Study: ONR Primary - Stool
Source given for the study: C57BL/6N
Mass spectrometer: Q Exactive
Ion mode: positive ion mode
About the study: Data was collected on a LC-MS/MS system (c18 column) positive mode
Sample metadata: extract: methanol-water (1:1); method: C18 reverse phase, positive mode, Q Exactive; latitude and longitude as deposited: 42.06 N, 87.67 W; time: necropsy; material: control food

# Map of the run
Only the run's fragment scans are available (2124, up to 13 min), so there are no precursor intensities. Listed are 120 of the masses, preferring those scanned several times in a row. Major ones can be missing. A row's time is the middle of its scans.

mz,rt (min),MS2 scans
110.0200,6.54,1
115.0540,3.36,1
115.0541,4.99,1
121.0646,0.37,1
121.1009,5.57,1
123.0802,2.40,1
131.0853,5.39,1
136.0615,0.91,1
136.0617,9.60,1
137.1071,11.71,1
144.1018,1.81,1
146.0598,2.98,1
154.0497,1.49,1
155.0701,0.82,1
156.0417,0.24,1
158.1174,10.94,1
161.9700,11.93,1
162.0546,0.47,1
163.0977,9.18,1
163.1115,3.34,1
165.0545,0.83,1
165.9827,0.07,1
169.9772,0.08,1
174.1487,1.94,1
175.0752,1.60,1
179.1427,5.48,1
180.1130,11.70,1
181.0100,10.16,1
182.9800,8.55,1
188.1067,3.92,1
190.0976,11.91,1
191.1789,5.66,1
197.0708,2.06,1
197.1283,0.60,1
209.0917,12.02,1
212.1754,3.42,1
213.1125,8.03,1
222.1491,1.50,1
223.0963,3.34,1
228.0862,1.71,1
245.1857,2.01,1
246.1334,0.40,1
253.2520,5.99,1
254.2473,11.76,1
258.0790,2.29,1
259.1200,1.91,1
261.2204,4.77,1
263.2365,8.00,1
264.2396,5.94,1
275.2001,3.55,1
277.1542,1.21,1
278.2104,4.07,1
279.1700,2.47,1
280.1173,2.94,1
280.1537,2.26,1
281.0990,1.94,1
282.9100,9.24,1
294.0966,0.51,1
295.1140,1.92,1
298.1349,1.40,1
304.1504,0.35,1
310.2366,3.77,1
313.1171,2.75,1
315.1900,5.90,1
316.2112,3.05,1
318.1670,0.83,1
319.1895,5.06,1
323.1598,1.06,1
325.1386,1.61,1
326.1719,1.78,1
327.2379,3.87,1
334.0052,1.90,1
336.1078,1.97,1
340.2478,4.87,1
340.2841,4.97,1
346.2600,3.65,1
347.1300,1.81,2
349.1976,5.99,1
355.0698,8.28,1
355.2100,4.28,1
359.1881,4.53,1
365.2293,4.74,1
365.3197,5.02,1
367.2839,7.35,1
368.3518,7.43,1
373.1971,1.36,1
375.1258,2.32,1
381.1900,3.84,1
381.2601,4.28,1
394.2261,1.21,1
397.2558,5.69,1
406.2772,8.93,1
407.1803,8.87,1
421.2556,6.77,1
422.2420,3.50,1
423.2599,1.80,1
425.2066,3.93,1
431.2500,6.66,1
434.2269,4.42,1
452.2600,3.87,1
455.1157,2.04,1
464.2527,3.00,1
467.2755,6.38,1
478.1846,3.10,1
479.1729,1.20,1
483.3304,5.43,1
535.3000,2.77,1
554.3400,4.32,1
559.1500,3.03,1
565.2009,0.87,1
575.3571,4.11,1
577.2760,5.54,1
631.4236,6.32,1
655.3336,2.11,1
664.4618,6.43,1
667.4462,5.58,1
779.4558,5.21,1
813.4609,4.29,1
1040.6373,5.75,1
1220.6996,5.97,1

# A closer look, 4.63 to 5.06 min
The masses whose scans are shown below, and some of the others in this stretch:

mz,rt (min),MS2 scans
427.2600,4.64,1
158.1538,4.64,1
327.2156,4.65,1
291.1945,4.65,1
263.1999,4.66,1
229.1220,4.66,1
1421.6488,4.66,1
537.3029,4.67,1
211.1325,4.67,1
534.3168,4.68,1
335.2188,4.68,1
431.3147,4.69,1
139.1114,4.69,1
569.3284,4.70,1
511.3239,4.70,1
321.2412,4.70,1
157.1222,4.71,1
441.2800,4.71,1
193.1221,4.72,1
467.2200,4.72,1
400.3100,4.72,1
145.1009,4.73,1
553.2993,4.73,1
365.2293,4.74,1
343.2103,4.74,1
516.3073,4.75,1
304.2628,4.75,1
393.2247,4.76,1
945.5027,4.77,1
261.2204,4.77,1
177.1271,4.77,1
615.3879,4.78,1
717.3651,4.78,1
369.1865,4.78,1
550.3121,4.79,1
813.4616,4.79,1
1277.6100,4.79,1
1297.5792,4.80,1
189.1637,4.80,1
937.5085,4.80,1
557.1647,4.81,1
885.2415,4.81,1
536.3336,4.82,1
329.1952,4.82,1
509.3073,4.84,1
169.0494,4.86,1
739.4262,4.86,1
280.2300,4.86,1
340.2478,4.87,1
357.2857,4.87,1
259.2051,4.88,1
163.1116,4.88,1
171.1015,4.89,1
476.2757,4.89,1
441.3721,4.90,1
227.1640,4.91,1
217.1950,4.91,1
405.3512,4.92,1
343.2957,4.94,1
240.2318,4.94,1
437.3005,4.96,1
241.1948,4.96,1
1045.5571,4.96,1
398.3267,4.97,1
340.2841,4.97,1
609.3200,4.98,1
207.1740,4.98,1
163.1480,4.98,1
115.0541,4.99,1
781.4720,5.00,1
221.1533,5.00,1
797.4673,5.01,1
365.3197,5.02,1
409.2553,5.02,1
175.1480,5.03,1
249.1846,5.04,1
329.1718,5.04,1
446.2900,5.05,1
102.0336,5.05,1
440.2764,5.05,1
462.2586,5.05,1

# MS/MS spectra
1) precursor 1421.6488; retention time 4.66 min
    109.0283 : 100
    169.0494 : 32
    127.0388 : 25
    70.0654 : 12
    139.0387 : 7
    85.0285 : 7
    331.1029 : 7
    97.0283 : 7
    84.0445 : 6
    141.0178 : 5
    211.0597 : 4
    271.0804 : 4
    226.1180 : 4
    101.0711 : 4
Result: Fragments with one fitting formula: 169.0494 C8H9O4+, 139.0387 C7H7O3+, 127.0388 C6H7O3+, 109.0283 C6H5O2+, 97.0283 C5H5O2+, 85.0285 C4H5O2+, 84.0445 C4H6NO+, 70.0654 C4H8N+.

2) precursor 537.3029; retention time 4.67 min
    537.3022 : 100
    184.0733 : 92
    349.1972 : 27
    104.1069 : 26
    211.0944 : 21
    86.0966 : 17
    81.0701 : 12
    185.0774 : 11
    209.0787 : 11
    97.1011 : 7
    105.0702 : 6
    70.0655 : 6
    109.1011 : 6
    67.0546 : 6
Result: Fragments with one fitting formula: 109.1011 C8H13+, 105.0702 C8H9+, 104.1069 C5H14NO+, 97.1011 C7H13+, 86.0966 C5H12N+, 81.0701 C6H9+, 70.0655 C4H8N+, 67.0546 C5H7+. Often a marker: 104.1069 (choline); isomers are possible.

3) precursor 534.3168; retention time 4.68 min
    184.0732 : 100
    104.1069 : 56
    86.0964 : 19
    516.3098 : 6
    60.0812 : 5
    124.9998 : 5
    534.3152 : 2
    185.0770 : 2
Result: Likely the lipid PC 18:2 (C26H48NO8P, [M+H]+).
Peaks: 60.0812 C3H10N+ | 86.0964 C5H12N+ | 104.1069 C5H14NO+ | 124.9998 C2H6O4P+ | 184.0732 C5H15NO4P+ | 516.3098 C26H47NO7P+ (loss of H2O) | 534.3152 C26H49NO8P+ (precursor)

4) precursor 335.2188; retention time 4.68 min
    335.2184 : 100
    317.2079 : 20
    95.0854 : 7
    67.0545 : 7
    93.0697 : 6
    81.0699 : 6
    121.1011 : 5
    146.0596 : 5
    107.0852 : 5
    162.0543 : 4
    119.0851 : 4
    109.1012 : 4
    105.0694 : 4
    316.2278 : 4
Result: Tentative composition C18H32NaO4+.
Peaks: 67.0545 C5H7+ | 81.0699 C6H9+ | 93.0697 C7H9+ | 95.0854 C7H11+ | 105.0694 C8H9+ | 107.0852 C8H11+ | 109.1012 C8H13+ | 119.0851 C9H11+ | 121.1011 C9H13+ | 317.2079 C18H30NaO3+ (loss of H2O) | 335.2184 C18H32NaO4+ (precursor)

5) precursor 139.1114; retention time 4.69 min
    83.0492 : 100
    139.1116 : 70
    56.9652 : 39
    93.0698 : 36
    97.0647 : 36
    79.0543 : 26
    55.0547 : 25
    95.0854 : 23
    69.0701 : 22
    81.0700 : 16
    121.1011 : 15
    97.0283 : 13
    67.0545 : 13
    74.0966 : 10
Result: The ion is C9H15O+.
Peaks: 55.0547 C4H7+ (loss of C5H8O) | 67.0545 C5H7+ (loss of C4H8O) | 69.0701 C5H9+ (loss of C4H6O) | 79.0543 C6H7+ (loss of C3H8O) | 81.0700 C6H9+ (loss of C3H6O) | 83.0492 C5H7O+ (loss of C4H8) | 93.0698 C7H9+ (loss of C2H6O) | 95.0854 C7H11+ (loss of C2H4O) | 97.0647 C6H9O+ (loss of C3H6) | 121.1011 C9H13+ (loss of H2O) | 139.1116 C9H15O+ (precursor)

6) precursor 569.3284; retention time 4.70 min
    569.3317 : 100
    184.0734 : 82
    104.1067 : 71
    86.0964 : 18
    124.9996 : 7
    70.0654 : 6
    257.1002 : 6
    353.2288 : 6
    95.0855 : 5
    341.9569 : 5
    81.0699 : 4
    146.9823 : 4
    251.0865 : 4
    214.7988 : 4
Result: Fragments with one fitting formula: 104.1067 C5H14NO+, 95.0855 C7H11+, 86.0964 C5H12N+, 81.0699 C6H9+, 70.0654 C4H8N+. Often a marker: 104.1067 (choline); isomers are possible.

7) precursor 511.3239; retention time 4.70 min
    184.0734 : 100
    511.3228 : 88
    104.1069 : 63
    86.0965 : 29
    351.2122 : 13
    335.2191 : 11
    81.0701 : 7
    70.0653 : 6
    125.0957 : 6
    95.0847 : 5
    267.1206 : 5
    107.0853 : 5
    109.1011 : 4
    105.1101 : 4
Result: Fragments with one fitting formula: 125.0957 C8H13O+, 107.0853 C8H11+, 104.1069 C5H14NO+, 86.0965 C5H12N+, 81.0701 C6H9+, 70.0653 C4H8N+. Often a marker: 104.1069 (choline); isomers are possible.

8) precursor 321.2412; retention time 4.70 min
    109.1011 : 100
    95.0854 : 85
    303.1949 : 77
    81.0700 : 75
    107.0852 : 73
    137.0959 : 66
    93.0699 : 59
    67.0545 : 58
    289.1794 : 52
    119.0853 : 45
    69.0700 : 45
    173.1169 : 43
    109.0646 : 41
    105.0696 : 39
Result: Fragments with one fitting formula: 173.1169 C9H17O3+, 137.0959 C9H13O+, 119.0853 C9H11+, 109.1011 C8H13+, 109.0646 C7H9O+, 107.0852 C8H11+, 105.0696 C8H9+, 95.0854 C7H11+, 93.0699 C7H9+, 81.0700 C6H9+, 69.0700 C5H9+, 67.0545 C5H7+.

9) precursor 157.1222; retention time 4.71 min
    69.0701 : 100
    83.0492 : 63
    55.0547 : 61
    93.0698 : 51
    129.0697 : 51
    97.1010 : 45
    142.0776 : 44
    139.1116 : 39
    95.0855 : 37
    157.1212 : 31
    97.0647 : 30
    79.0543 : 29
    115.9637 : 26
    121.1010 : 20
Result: Likely formula C9H16O2 ([M+H]+, ion C9H17O2+).
Peaks: 55.0547 C4H7+ | 69.0701 C5H9+ (loss of C4H8O2) | 79.0543 C6H7+ | 83.0492 C5H7O+ (loss of C4H10O) | 93.0698 C7H9+ | 95.0855 C7H11+ (loss of C2H6O2) | 97.0647 C6H9O+ (loss of C3H8O) | 97.1010 C7H13+ (loss of C2H4O2) | 121.1010 C9H13+ (loss of 2 H2O) | 139.1116 C9H15O+ (loss of H2O) | 157.1212 C9H17O2+ (precursor)

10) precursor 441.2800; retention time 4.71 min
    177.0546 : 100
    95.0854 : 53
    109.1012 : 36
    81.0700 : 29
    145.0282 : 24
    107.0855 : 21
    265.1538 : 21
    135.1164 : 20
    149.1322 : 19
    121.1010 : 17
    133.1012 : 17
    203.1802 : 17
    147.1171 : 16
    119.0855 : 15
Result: Fragments with one fitting formula: 149.1322 C11H17+, 147.1171 C11H15+, 135.1164 C10H15+, 133.1012 C10H13+, 121.1010 C9H13+, 119.0855 C9H11+, 109.1012 C8H13+, 107.0855 C8H11+, 95.0854 C7H11+, 81.0700 C6H9+.

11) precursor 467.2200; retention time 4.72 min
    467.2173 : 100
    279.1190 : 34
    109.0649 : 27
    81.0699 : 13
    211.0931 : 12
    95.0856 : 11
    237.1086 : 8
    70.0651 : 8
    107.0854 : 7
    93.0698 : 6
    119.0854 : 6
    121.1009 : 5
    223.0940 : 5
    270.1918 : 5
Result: Fragments with one fitting formula: 121.1009 C9H13+, 119.0854 C9H11+, 109.0649 C7H9O+, 107.0854 C8H11+, 95.0856 C7H11+, 93.0698 C7H9+, 81.0699 C6H9+, 70.0651 C4H8N+. Often a marker: 70.0651 (proline immonium); isomers are possible.

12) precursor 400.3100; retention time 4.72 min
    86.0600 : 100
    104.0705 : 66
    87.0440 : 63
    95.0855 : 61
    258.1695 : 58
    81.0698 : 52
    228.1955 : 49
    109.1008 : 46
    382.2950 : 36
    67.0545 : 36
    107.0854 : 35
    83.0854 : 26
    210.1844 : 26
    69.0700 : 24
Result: Fragments with one fitting formula: 109.1008 C8H13+, 107.0854 C8H11+, 104.0705 C4H10NO2+, 95.0855 C7H11+, 87.0440 C4H7O2+, 86.0600 C4H8NO+, 83.0854 C6H11+, 81.0698 C6H9+, 69.0700 C5H9+, 67.0545 C5H7+.

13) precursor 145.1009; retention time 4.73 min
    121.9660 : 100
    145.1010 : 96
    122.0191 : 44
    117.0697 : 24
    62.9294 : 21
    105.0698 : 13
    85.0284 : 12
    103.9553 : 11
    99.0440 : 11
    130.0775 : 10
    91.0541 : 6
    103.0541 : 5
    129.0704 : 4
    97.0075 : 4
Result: The ion is C11H13+. This scan alone may not settle the call. Some main peaks are unassigned, so the spectrum may be mixed.

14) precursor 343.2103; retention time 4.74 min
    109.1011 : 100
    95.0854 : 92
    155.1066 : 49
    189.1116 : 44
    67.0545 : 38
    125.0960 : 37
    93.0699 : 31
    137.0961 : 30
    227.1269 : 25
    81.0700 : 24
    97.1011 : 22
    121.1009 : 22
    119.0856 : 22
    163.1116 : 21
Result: The ion is C18H31O6+.
Peaks: 67.0545 C5H7+ | 81.0700 C6H9+ | 93.0699 C7H9+ | 95.0854 C7H11+ | 97.1011 C7H13+ | 109.1011 C8H13+ | 119.0856 C9H11+ | 121.1009 C9H13+ | 125.0960 C8H13O+ | 137.0961 C9H13O+ | 155.1066 C9H15O2+ | 163.1116 C11H15O+ | 189.1116 C9H17O4+ | 227.1269 C12H19O4+

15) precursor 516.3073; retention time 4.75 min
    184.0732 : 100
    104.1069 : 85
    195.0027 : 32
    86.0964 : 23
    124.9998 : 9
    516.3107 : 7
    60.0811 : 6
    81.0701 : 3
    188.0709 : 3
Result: Comes out with scan 3, and the two masses fit one molecule, C26H48NO8P, as [M+H]+ there and [M+H-H2O]+ here. From this scan alone: lysophosphatidylcholine; LPC 18:4; C26H46NO7P; [M+H]+.
Peaks: 60.0811 C3H10N+ | 86.0964 C5H12N+ | 104.1069 C5H14NO+ | 124.9998 C2H6O4P+ | 184.0732 C5H15NO4P+ | 516.3107 C26H47NO7P+ (precursor)

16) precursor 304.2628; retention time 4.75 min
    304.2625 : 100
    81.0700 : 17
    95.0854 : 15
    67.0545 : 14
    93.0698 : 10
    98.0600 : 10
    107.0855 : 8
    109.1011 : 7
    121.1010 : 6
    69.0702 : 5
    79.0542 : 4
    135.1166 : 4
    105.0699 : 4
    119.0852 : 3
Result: Tentative composition C20H34NO+.
Peaks: 67.0545 C5H7+ | 69.0702 C5H9+ | 79.0542 C6H7+ | 81.0700 C6H9+ | 93.0698 C7H9+ | 95.0854 C7H11+ | 98.0600 C5H8NO+ | 105.0699 C8H9+ | 107.0855 C8H11+ | 109.1011 C8H13+ | 119.0852 C9H11+ | 121.1010 C9H13+ | 135.1166 C10H15+ | 304.2625 C20H34NO+ (precursor)

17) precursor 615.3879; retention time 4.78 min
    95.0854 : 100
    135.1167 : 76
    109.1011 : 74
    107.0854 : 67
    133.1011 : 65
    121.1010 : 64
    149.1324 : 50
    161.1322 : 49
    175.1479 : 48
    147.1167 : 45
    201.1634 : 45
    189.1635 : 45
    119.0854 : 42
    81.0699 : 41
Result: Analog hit: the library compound | CC(=O)OCC1(C)C(OC(C)=O)CCC2(C)CC3CCC4C(=CC(=O)C5C(C)(C)C(OC(C)=O)CCC45C)CC3(C)CC21 | [M+H]+ | delta +15.9949 | +O. So [M+H]+ of C36H54O8. Reads as an extra oxygen (hydroxylated or oxidized form).
Peaks: 81.0699 C6H9+ | 95.0854 C7H11+ | 107.0854 C8H11+ | 109.1011 C8H13+ | 119.0854 C9H11+ | 121.1010 C9H13+ | 133.1011 C10H13+ | 135.1167 C10H15+ | 147.1167 C11H15+ | 149.1324 C11H17+ | 161.1322 C12H17+ | 175.1479 C13H19+ | 189.1635 C14H21+ | 201.1634 C15H21+

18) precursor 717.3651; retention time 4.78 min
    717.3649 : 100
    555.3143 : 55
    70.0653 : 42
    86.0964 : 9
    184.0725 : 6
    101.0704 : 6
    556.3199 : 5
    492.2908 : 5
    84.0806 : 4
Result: Mass differences fit C6H10O5 to 555.3143. Fragments with one fitting formula: 101.0704 C4H9N2O+, 86.0964 C5H12N+, 84.0806 C5H10N+, 70.0653 C4H8N+. Often a marker: 70.0653 (proline immonium); isomers are possible. Formula candidates: C30H57N2O17+ 0.24.

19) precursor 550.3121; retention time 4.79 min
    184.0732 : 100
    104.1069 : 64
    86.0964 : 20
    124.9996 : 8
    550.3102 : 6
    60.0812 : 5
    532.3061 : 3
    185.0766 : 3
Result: The ion is C26H49NO9P+. Likely class: Glycerophospholipids.
Peaks: 60.0812 C3H10N+ | 86.0964 C5H12N+ | 104.1069 C5H14NO+ | 124.9996 C2H6O4P+ | 184.0732 C5H15NO4P+ | 550.3102 C26H49NO9P+ (precursor)

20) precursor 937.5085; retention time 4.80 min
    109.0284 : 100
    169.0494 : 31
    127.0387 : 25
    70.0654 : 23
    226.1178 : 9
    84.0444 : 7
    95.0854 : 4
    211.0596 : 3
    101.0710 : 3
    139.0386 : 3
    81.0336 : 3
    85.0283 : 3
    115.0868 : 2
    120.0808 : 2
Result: Fragments with one fitting formula: 169.0494 C8H9O4+, 127.0387 C6H7O3+, 109.0284 C6H5O2+, 84.0444 C4H6NO+, 70.0654 C4H8N+. Often a marker: 70.0654 (proline immonium); isomers are possible.

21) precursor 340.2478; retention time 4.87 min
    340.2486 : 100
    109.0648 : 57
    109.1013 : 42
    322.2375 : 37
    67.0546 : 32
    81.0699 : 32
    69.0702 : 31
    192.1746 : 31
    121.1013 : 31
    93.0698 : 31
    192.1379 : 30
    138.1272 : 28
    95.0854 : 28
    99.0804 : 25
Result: The ion is C19H34NO4+.
Peaks: 67.0546 C5H7+ | 69.0702 C5H9+ | 81.0699 C6H9+ | 93.0698 C7H9+ | 95.0854 C7H11+ | 99.0804 C6H11O+ | 109.0648 C7H9O+ | 109.1013 C8H13+ | 121.1013 C9H13+ | 138.1272 C9H16N+ | 192.1379 C12H18NO+ | 192.1746 C13H22N+ | 322.2375 C19H32NO3+ (loss of H2O) | 340.2486 C19H34NO4+ (precursor)

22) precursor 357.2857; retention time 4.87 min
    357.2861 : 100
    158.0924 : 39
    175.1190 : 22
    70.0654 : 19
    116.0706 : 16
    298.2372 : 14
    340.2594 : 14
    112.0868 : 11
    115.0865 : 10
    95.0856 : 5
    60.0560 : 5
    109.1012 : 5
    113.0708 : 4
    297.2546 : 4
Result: [M+H]+, C18H36N4O3, CCCCCCCCCCCC(=O)NC(CCCNC(=N)N)C(=O)O, Arg-C12:0 [level 2] The spectrum does not place double bonds or branches. Compound class: Carboxylic acids and derivatives.
Peaks: 70.0654 C4H8N+ | 95.0856 C7H11+ | 109.1012 C8H13+ | 112.0868 C5H10N3+ | 113.0708 C5H9N2O+ | 115.0865 C5H11N2O+ | 116.0706 C5H10NO2+ | 158.0924 C6H12N3O2+ | 175.1190 C6H15N4O2+ | 298.2372 C17H32NO3+ (loss of CH5N3) | 340.2594 C18H34N3O3+ (loss of NH3) | 357.2861 C18H37N4O3+ (precursor)

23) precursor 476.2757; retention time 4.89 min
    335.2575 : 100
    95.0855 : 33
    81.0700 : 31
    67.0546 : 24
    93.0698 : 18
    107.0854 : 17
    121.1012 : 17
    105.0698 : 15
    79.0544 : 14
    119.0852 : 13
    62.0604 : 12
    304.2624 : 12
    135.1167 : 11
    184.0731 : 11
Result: The ion is C23H43NO7P+. Likely class: Glycerophospholipids.
Peaks: 62.0604 C2H8NO+ | 67.0546 C5H7+ | 79.0544 C6H7+ | 81.0700 C6H9+ | 93.0698 C7H9+ | 95.0855 C7H11+ | 105.0698 C8H9+ | 107.0854 C8H11+ | 119.0852 C9H11+ | 121.1012 C9H13+ | 135.1167 C10H15+ | 184.0731 C5H15NO4P+ | 304.2624 C20H34NO+ | 335.2575 C21H35O3+

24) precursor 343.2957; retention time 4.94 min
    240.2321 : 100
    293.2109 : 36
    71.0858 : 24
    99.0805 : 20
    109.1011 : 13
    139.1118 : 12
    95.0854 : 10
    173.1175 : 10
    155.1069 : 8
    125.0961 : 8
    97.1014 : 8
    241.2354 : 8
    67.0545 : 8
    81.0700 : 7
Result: The ion is C19H39N2O3+.
Peaks: 67.0545 C5H7+ | 71.0858 C5H11+ | 81.0700 C6H9+ | 95.0854 C7H11+ | 97.1014 C7H13+ | 99.0805 C6H11O+ | 109.1011 C8H13+ | 125.0961 C8H13O+ | 139.1118 C9H15O+ | 155.1069 C9H15O2+ | 173.1175 C9H17O3+ | 240.2321 C15H30NO+

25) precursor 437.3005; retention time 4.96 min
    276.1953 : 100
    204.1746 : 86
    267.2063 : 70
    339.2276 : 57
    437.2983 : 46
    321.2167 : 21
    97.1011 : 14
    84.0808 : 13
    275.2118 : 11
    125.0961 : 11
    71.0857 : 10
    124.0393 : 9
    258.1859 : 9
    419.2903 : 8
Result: Tentative composition C24H41N2O5+.
Peaks: 71.0857 C5H11+ | 84.0808 C5H10N+ | 97.1011 C7H13+ | 124.0393 C6H6NO2+ | 125.0961 C8H13O+ | 204.1746 C14H22N+ | 258.1859 C17H24NO+ | 267.2063 C15H27N2O2+ | 275.2118 C17H27N2O+ | 276.1953 C17H26NO2+ | 321.2167 C18H29N2O3+ | 339.2276 C18H31N2O4+ (loss of C6H10O) | 419.2903 C24H39N2O4+ (loss of H2O) | 437.2983 C24H41N2O5+ (precursor)

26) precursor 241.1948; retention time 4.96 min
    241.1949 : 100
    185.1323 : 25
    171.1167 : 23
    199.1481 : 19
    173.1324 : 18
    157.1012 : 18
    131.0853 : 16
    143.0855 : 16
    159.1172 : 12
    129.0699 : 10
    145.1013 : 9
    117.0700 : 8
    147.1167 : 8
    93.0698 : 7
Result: The ion is C18H25+.
Peaks: 93.0698 C7H9+ | 117.0700 C9H9+ | 129.0699 C10H9+ | 131.0853 C10H11+ | 143.0855 C11H11+ (loss of C7H14) | 145.1013 C11H13+ (loss of C7H12) | 147.1167 C11H15+ (loss of C7H10) | 157.1012 C12H13+ (loss of C6H12) | 159.1172 C12H15+ (loss of C6H10) | 171.1167 C13H15+ (loss of C5H10) | 173.1324 C13H17+ (loss of C5H8) | 185.1323 C14H17+ (loss of C4H8) | 199.1481 C15H19+ (loss of C3H6) | 241.1949 C18H25+ (precursor)

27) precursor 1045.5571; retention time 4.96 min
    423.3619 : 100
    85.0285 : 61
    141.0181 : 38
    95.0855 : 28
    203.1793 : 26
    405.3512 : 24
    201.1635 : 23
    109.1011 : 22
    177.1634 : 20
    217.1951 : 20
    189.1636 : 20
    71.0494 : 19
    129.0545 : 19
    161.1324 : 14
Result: The ion is C52H85O21+.
Peaks: 71.0494 C4H7O+ | 85.0285 C4H5O2+ | 95.0855 C7H11+ | 109.1011 C8H13+ | 129.0545 C6H9O3+ | 141.0181 C6H5O4+ | 161.1324 C12H17+ | 177.1634 C13H21+ | 189.1636 C14H21+ | 201.1635 C15H21+ | 203.1793 C15H23+ | 217.1951 C16H25+ | 405.3512 C30H45+ | 423.3619 C30H47O+

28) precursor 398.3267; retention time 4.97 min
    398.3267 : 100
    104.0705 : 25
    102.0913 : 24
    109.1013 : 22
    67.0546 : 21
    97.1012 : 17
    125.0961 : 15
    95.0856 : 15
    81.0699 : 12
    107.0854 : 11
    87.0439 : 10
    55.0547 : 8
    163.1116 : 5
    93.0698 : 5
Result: The ion is C23H44NO4+.
Peaks: 55.0547 C4H7+ | 67.0546 C5H7+ | 81.0699 C6H9+ | 87.0439 C4H7O2+ | 93.0698 C7H9+ | 95.0856 C7H11+ | 97.1012 C7H13+ | 102.0913 C5H12NO+ | 104.0705 C4H10NO2+ | 107.0854 C8H11+ | 109.1013 C8H13+ | 125.0961 C8H13O+ | 163.1116 C11H15O+ | 398.3267 C23H44NO4+ (precursor)

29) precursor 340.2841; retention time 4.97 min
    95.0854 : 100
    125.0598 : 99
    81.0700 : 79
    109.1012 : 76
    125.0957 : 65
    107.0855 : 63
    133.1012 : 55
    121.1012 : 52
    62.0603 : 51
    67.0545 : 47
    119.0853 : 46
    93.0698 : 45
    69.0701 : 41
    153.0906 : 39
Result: The ion is C20H38NO3+.
Peaks: 62.0603 C2H8NO+ | 67.0545 C5H7+ | 69.0701 C5H9+ | 81.0700 C6H9+ | 93.0698 C7H9+ | 95.0854 C7H11+ | 107.0855 C8H11+ | 109.1012 C8H13+ | 119.0853 C9H11+ | 121.1012 C9H13+ | 125.0598 C7H9O2+ | 125.0957 C8H13O+ | 133.1012 C10H13+ | 153.0906 C9H13O2+

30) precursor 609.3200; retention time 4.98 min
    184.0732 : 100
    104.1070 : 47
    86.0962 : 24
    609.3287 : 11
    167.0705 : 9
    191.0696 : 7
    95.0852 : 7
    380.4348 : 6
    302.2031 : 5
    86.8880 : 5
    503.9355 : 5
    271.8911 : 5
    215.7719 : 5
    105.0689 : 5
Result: Fragments with one fitting formula: 167.0705 C9H11O3+, 104.1070 C5H14NO+, 95.0852 C7H11+, 86.0962 C5H12N+. Often a marker: 104.1070 (choline); isomers are possible.

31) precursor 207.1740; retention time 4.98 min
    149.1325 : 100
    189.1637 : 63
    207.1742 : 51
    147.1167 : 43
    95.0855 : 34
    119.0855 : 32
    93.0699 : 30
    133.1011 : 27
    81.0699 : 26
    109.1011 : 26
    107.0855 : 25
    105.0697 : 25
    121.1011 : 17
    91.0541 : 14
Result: The ion is C14H23O+.
Peaks: 81.0699 C6H9+ | 91.0541 C7H7+ | 93.0699 C7H9+ | 95.0855 C7H11+ | 105.0697 C8H9+ | 107.0855 C8H11+ | 109.1011 C8H13+ (loss of C6H10O) | 119.0855 C9H11+ (loss of C5H12O) | 121.1011 C9H13+ (loss of C5H10O) | 133.1011 C10H13+ (loss of C4H10O) | 147.1167 C11H15+ (loss of C3H8O) | 149.1325 C11H17+ (loss of C3H6O) | 189.1637 C14H21+ (loss of H2O) | 207.1742 C14H23O+ (precursor)
Structure candidates for C14H22O [M+H]+, most likely first: alpha-Irone, CC(=O)C=CC1C(C)=CCC(C)C1(C)C: 10% | other: 90%

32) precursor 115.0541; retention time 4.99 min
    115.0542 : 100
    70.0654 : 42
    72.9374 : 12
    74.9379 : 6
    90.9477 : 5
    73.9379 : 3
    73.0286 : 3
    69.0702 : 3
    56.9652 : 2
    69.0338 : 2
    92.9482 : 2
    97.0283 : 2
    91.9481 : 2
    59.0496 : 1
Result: No annotation.

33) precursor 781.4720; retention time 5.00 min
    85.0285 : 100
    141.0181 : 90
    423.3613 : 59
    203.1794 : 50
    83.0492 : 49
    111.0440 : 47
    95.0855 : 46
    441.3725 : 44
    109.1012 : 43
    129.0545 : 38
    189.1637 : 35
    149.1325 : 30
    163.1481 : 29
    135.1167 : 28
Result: Likely formula C42H68O13 ([M+H]+, ion C42H69O13+).
Peaks: 83.0492 C5H7O+ | 85.0285 C4H5O2+ | 95.0855 C7H11+ | 109.1012 C8H13+ | 111.0440 C6H7O2+ | 129.0545 C6H9O3+ | 135.1167 C10H15+ | 141.0181 C6H5O4+ | 149.1325 C11H17+ | 163.1481 C12H19+ | 189.1637 C14H21+ | 203.1794 C15H23+ | 423.3613 C30H47O+ | 441.3725 C30H49O2+

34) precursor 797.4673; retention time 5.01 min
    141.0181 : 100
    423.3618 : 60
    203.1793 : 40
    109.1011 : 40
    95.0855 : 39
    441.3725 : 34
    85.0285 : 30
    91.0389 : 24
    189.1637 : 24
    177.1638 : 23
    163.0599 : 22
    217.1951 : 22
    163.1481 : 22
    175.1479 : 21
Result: Tentatively Soyasaponin III, CC1(C)CC(O)C2(C)CCC3(C)C(=CCC4C5(C)CCC(OC6OC(C(=O)O)C(O)C(O)C6OC6OC(CO)C(O)C(O)C6O)C(C)(CO)C5CCC43C)C2C1 or a related isomer (C42H68O14, [M+H]+).
Peaks: 85.0285 C4H5O2+ | 91.0389 C3H7O3+ | 95.0855 C7H11+ | 109.1011 C8H13+ | 141.0181 C6H5O4+ | 163.0599 C6H11O5+ | 163.1481 C12H19+ | 175.1479 C13H19+ | 177.1638 C13H21+ | 189.1637 C14H21+ | 203.1793 C15H23+ | 217.1951 C16H25+ | 423.3618 C30H47O+ | 441.3725 C30H49O2+
Structure candidates for C42H68O14 [M+H]+, most likely first: Soyasaponin III, CC1(C)CC(O)C2(C)CCC3(C)C(=CCC4C5(C)CCC(OC6OC(C(=O)O)C(O)C(O)C6OC6OC(CO)C(O)C(O)C6O)C(C)(CO)C5CCC43C)C2C1: 29% | other: 71%

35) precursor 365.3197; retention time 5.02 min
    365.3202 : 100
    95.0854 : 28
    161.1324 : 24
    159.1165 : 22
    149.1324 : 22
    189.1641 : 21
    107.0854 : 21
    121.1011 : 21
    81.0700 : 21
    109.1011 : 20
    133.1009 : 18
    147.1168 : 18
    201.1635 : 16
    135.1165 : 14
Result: Tentative composition C27H41+.
Peaks: 81.0700 C6H9+ | 95.0854 C7H11+ | 107.0854 C8H11+ | 109.1011 C8H13+ | 121.1011 C9H13+ | 133.1009 C10H13+ | 135.1165 C10H15+ | 147.1168 C11H15+ | 149.1324 C11H17+ | 159.1165 C12H15+ | 161.1324 C12H17+ | 189.1641 C14H21+ | 201.1635 C15H21+ | 365.3202 C27H41+ (precursor)

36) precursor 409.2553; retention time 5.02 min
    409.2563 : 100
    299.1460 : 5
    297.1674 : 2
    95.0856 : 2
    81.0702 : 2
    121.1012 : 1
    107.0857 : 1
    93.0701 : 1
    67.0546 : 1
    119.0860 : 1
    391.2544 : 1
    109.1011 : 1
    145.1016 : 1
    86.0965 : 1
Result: Fragments with one fitting formula: 145.1016 C11H13+, 121.1012 C9H13+, 119.0860 C9H11+, 109.1011 C8H13+, 107.0857 C8H11+, 95.0856 C7H11+, 93.0701 C7H9+, 86.0965 C5H12N+, 81.0702 C6H9+, 67.0546 C5H7+.

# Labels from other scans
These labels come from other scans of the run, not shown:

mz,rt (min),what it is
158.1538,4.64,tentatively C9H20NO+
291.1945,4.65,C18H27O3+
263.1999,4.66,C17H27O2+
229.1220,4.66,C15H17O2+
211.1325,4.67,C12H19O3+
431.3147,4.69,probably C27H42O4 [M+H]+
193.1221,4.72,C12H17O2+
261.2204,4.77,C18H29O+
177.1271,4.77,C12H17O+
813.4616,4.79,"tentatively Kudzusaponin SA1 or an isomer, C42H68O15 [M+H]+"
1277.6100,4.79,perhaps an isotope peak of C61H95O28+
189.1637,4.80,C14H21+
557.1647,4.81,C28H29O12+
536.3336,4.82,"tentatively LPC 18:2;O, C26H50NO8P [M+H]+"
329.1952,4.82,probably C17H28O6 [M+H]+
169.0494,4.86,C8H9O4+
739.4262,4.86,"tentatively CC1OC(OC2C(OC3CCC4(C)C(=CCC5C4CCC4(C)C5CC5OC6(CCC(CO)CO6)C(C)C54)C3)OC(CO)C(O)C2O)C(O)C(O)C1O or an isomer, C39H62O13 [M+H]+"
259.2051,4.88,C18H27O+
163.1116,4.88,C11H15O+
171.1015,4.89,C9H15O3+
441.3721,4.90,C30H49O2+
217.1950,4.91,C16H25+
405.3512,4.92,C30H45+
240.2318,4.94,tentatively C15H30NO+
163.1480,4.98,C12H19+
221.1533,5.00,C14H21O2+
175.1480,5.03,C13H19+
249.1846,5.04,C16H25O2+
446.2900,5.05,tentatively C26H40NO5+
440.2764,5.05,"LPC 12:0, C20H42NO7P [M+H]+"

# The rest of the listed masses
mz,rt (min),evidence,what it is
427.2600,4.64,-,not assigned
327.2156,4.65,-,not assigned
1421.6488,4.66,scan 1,not assigned
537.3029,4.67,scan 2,not assigned
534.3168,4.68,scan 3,"likely PC 18:2, C26H48NO8P [M+H]+"
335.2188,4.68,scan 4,tentatively C18H32NaO4+
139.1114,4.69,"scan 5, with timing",probably [M+H-H2O]+ of the molecule that gives 157.1222 (C9H16O2)
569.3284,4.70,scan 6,not assigned
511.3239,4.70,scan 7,not assigned
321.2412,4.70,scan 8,not assigned
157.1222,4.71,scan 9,probably C9H16O2 [M+H]+
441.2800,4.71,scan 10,not assigned
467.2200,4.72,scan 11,not assigned
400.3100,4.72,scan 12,not assigned
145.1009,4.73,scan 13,probably C11H13+ (the spectrum may be mixed)
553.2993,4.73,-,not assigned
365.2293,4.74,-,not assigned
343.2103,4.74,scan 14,C18H31O6+
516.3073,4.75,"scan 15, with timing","LPC 18:4, C26H46NO7P [M+H]+, though it may just be [M+H-H2O]+ of the molecule that gives 534.3168 (likely PC 18:2)"
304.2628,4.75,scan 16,tentatively C20H34NO+
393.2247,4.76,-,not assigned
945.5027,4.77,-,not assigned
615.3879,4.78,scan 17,probably C36H54O8 [M+H]+
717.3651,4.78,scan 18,not assigned
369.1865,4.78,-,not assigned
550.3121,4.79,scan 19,C26H49NO9P+
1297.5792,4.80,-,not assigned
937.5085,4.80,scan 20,not assigned
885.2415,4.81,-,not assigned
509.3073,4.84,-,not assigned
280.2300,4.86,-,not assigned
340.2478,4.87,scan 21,C19H34NO4+
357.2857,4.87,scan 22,"putatively Arg-C12:0 or an isomer, C18H36N4O3 [M+H]+"
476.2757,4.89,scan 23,C23H43NO7P+
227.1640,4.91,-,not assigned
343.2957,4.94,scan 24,C19H39N2O3+
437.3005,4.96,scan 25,tentatively C24H41N2O5+
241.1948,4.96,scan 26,C18H25+
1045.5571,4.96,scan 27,C52H85O21+
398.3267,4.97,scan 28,C23H44NO4+
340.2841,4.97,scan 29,C20H38NO3+
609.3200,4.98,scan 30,not assigned
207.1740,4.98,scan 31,C14H23O+
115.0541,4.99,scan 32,not assigned
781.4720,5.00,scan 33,probably C42H68O13 [M+H]+
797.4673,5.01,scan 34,"tentatively Soyasaponin III or an isomer, C42H68O14 [M+H]+"
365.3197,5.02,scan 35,tentatively C27H41+
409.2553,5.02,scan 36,not assigned
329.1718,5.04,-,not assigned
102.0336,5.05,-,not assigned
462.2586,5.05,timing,probably [M+Na]+ of the molecule that gives 440.2764 (LPC 12:0)

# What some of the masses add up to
- At 4.71 min, 2 masses probably come from one molecule, C9H16O2: 157.1222 [M+H]+ and 139.1114 [M+H-H2O]+.
- At 5.05 min, 2 masses probably come from one molecule, LPC 12:0 (C20H42NO7P): 440.2764 [M+H]+ and 462.2586 [M+Na]+.